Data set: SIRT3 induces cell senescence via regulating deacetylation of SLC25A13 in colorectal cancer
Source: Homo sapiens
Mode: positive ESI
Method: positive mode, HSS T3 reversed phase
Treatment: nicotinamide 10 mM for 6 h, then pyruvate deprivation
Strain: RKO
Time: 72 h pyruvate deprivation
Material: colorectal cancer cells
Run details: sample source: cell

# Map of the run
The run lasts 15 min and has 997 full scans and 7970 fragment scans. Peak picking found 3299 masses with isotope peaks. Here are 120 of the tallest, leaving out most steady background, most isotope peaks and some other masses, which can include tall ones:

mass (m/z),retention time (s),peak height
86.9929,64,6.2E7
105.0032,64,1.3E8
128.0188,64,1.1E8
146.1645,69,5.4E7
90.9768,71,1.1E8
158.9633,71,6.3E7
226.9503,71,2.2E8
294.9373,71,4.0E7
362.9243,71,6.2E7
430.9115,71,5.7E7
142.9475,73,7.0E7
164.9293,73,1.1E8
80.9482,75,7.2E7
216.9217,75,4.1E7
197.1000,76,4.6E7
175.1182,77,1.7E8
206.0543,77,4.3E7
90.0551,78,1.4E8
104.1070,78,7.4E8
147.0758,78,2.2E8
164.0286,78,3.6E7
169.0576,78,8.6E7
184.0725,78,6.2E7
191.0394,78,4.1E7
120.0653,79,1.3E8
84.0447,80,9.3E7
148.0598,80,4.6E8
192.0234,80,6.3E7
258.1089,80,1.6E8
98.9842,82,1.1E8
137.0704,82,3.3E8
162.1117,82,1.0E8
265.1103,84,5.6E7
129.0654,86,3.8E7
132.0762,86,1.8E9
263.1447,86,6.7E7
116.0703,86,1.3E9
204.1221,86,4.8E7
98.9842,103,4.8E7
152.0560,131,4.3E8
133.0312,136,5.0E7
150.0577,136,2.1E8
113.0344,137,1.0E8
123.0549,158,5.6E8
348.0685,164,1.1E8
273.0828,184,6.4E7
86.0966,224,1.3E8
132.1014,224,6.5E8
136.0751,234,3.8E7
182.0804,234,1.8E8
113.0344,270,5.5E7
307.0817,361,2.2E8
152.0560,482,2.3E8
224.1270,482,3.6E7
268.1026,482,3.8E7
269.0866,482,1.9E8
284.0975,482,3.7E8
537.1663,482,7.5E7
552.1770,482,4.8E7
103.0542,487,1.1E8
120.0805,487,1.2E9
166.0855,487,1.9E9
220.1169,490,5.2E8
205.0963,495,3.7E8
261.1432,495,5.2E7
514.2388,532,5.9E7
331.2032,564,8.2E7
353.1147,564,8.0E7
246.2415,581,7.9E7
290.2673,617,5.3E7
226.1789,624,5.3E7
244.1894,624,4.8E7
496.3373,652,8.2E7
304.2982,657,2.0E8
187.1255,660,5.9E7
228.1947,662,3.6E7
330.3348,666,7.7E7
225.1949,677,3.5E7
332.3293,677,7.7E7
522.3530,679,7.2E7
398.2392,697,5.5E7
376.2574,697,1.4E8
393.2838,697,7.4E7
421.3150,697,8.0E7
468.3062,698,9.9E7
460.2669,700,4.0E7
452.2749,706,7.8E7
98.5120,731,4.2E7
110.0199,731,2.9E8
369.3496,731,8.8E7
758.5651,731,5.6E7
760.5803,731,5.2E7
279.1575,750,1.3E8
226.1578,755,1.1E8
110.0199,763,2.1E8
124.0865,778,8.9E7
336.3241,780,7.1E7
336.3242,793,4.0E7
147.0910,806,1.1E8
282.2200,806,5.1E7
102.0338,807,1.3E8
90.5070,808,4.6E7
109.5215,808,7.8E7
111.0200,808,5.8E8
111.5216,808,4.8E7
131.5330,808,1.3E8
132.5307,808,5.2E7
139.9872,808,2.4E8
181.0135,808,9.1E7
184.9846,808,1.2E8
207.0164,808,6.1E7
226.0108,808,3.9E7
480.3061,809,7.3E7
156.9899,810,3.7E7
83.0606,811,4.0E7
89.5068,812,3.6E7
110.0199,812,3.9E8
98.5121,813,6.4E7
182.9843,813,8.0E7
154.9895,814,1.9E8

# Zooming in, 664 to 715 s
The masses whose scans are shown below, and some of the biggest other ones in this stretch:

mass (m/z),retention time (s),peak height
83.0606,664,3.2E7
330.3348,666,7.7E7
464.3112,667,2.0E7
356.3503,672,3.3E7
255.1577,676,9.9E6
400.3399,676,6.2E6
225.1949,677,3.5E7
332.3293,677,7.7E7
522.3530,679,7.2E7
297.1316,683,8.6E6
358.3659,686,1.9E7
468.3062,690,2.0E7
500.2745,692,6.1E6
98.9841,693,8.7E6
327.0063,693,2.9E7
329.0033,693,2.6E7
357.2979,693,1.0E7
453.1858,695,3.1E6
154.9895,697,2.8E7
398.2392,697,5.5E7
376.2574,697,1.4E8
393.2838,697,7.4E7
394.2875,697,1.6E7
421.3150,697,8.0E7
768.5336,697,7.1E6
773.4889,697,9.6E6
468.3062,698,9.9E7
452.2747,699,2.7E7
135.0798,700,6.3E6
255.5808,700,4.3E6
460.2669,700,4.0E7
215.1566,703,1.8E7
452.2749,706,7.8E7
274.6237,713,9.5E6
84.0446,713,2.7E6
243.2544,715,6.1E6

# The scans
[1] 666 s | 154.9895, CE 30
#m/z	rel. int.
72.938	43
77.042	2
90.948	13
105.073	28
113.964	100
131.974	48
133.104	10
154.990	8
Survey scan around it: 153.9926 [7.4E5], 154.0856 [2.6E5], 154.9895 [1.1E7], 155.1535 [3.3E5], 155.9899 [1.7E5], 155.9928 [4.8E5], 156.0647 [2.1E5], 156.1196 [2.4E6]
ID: Reads as inorganic or metal-containing ion.

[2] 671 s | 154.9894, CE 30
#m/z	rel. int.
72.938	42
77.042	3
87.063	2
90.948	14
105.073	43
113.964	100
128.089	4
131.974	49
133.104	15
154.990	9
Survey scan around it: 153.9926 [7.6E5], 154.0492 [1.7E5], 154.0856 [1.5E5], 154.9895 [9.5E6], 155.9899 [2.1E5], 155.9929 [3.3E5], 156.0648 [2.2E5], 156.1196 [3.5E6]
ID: Reads as inorganic or metal-containing ion.

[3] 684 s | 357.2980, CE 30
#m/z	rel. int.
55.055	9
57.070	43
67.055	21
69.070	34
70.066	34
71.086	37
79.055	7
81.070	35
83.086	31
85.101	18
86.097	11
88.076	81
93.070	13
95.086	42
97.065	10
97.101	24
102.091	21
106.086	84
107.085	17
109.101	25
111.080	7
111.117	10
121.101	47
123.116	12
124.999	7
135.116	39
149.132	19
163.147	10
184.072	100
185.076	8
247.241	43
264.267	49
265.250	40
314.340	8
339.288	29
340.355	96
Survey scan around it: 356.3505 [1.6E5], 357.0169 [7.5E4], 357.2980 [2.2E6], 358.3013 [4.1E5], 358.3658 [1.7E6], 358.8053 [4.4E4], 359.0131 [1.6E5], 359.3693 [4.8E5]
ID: Low-mass fragments fit 135.116 C10H15+, 121.101 C9H13+, 106.086 C4H12NO2+, 95.086 C7H11+, 88.076 C4H10NO+.

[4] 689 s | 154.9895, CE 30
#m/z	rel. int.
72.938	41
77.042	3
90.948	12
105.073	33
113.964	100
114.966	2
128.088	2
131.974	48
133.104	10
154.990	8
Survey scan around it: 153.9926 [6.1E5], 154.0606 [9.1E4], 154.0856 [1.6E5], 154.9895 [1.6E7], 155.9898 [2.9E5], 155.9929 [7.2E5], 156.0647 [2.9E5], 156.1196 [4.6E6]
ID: Reads as inorganic or metal-containing ion.

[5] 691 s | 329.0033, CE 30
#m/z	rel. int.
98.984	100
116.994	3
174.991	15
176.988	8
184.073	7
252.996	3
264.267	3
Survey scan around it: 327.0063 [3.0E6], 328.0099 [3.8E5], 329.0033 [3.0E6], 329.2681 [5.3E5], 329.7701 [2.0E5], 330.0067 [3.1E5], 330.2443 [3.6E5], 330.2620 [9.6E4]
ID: Tentative composition C9H19Cl3O4P+. The selected precursor is its M+2 isotope peak.

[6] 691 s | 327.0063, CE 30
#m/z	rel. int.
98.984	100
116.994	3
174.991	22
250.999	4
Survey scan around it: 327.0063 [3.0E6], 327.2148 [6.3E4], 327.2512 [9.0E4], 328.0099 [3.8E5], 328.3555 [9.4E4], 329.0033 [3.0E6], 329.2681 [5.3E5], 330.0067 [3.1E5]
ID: Tentative composition C9H19Cl3O4P+.

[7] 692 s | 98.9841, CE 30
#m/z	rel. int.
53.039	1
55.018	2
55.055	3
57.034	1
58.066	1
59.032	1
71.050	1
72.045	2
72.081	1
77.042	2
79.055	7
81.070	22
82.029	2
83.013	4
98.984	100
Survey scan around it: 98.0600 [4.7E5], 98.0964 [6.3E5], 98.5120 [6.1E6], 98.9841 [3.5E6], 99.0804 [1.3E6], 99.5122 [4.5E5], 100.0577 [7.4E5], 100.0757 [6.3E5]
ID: The ion is H4O4P+. Possibly formed in the source. The spectrum may be mixed.

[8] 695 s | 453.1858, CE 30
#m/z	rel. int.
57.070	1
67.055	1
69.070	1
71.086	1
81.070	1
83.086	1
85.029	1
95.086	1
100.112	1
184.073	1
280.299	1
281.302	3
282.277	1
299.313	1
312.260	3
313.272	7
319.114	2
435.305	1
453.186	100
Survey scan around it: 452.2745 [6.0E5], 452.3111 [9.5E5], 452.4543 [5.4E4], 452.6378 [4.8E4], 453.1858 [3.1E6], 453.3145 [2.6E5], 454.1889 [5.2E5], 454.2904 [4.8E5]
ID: The ion is C24H30NaO7+. Another ion of the same compound would help confirm this.

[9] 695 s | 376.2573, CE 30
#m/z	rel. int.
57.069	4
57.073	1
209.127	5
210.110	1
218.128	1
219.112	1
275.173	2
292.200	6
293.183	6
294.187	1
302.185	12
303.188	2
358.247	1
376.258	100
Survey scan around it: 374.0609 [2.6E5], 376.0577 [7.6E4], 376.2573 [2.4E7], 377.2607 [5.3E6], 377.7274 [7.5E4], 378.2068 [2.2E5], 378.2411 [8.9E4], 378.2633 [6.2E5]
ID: Fragments: 219.112 C12H15N2O2+, 218.128 C12H16N3O+, 209.127 C11H17N2O2+, 57.069 C4H9+. The ion is C21H34N3O3+.

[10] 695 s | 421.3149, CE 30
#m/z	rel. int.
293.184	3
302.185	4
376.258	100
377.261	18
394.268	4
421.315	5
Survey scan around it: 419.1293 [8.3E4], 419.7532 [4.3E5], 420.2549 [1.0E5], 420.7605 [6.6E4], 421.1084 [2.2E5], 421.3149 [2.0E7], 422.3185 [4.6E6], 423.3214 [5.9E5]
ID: Precursor loses C2H7N to 376.258. Tentative formulas, best first: C23H41N4O3+ 0.33.

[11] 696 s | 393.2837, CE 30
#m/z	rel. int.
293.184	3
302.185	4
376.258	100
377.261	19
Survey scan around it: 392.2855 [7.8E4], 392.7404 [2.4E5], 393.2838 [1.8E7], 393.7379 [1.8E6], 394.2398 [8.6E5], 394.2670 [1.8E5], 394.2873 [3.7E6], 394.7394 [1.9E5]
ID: Elutes with scan 9, and together they fit one molecule, C21H33N3O3, as [M+H]+ there and [M+NH4]+ here. Precursor loses NH3 to 376.258. Tentatively CC(C)(C)C(=O)Nc1cc(NC(=O)C(C)(C)C)cc(NC(=O)C(C)(C)C)c1 (C21H33N3O3, [M+NH4]+). Class: Benzene and substituted derivatives.
Candidates for C21H33N3O3 [M+NH4]+, with the chance of each:
  66% CC(C)(C)C(=O)Nc1cc(NC(=O)C(C)(C)C)cc(NC(=O)C(C)(C)C)c1
  5% N-[3,5-bis(2-methylbutanoylamino)phenyl]-2-methylbutanamide, CCC(C)C(=O)Nc1cc(NC(=O)C(C)CC)cc(NC(=O)C(C)CC)c1
  29% other

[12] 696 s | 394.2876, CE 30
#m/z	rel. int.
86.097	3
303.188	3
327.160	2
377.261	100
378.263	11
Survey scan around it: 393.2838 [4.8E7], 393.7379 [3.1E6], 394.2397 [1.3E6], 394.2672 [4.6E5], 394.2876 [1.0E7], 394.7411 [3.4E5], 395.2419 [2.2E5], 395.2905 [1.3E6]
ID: The ion is C21H37N4O3+. The selected precursor is its M+1 isotope peak.

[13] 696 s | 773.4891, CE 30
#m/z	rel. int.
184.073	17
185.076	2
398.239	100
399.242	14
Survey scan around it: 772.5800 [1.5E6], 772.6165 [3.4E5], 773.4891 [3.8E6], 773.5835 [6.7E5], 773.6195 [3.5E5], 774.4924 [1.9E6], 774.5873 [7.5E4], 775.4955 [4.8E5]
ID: Comes out with scan 11, and the two masses fit one molecule, C21H33N3O3, as [M+NH4]+ there and [2M+Na]+ here. Tentatively CC(C)(C)C(=O)Nc1cc(NC(=O)C(C)(C)C)cc(NC(=O)C(C)(C)C)c1 (C21H33N3O3, [2M+Na]+). Another ion of the same compound would help confirm this.

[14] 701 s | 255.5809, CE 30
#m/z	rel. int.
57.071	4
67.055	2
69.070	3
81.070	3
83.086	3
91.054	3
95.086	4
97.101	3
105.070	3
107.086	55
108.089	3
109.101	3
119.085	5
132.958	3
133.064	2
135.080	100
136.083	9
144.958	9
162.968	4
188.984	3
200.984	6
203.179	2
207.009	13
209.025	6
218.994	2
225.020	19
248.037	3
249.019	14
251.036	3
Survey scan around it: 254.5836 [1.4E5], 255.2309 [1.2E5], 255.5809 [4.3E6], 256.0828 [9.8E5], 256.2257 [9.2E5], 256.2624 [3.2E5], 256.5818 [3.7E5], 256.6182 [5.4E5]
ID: No annotation.

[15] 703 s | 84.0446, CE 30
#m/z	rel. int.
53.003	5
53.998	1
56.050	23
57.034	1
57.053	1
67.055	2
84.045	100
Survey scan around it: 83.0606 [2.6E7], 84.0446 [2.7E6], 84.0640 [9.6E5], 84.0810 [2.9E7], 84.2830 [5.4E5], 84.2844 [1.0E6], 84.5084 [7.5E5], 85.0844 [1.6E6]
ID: Precursor loses CO to 56.050. The spectrum may be mixed.

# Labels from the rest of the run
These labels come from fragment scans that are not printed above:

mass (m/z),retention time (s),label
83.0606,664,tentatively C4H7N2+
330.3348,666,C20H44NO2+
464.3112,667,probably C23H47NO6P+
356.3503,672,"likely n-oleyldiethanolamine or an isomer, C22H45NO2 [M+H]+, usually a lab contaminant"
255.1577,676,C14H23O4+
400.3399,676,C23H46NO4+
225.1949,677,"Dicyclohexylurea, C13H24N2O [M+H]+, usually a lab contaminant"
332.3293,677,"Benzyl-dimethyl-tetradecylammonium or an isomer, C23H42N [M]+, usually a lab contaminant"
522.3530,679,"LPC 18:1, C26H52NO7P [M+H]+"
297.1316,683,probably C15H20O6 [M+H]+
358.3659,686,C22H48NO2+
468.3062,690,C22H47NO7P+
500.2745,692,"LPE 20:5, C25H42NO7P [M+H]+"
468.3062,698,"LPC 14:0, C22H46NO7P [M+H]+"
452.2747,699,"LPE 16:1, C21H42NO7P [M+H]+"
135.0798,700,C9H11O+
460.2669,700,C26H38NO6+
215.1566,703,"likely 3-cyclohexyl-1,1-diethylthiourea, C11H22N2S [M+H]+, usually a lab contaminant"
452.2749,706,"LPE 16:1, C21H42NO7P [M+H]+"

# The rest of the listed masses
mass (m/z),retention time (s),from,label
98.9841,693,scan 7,probably H4O4P+ (the spectrum may be mixed)
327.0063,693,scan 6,tentatively C9H19Cl3O4P+
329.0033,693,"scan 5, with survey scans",probably an isotope peak of 327.0063
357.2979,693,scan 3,not assigned
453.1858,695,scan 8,probably C24H30NaO7+
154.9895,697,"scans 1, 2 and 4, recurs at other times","probably an inorganic or metal-containing ion (perhaps background, or a peak's tail)"
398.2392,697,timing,"probably [M+Na]+ of the molecule that gives 393.2838 (C21H33N3O3), usually a lab contaminant"
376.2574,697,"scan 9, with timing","probably [M+H]+ of the molecule that gives 393.2838 (C21H33N3O3), usually a lab contaminant"
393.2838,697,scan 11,"tentatively CC(C)(C)C(=O)Nc1cc(NC(=O)C(C)(C)C)cc(NC(=O)C(C)(C)C)c1, C21H33N3O3 [M+NH4]+, usually a lab contaminant"
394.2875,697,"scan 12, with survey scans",probably an isotope peak of 393.2838
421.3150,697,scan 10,not assigned
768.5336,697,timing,"probably [2M+NH4]+ of the molecule that gives 393.2838 (C21H33N3O3), usually a lab contaminant"
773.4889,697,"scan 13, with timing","probably [2M+Na]+ of the molecule that gives 393.2838 (C21H33N3O3), usually a lab contaminant"
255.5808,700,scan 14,not assigned
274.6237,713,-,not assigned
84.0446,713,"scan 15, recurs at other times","not assigned (perhaps background, or a peak's tail)"
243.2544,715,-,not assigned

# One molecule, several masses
- At 697 s, 5 masses probably come from one molecule, tentatively CC(C)(C)C(=O)Nc1cc(NC(=O)C(C)(C)C)cc(NC(=O)C(C)(C)C)c1 (C21H33N3O3), usually a lab contaminant: 393.2838 [M+NH4]+, 376.2574 [M+H]+, 398.2392 [M+Na]+, 773.4889 [2M+Na]+ and 768.5336 [2M+NH4]+.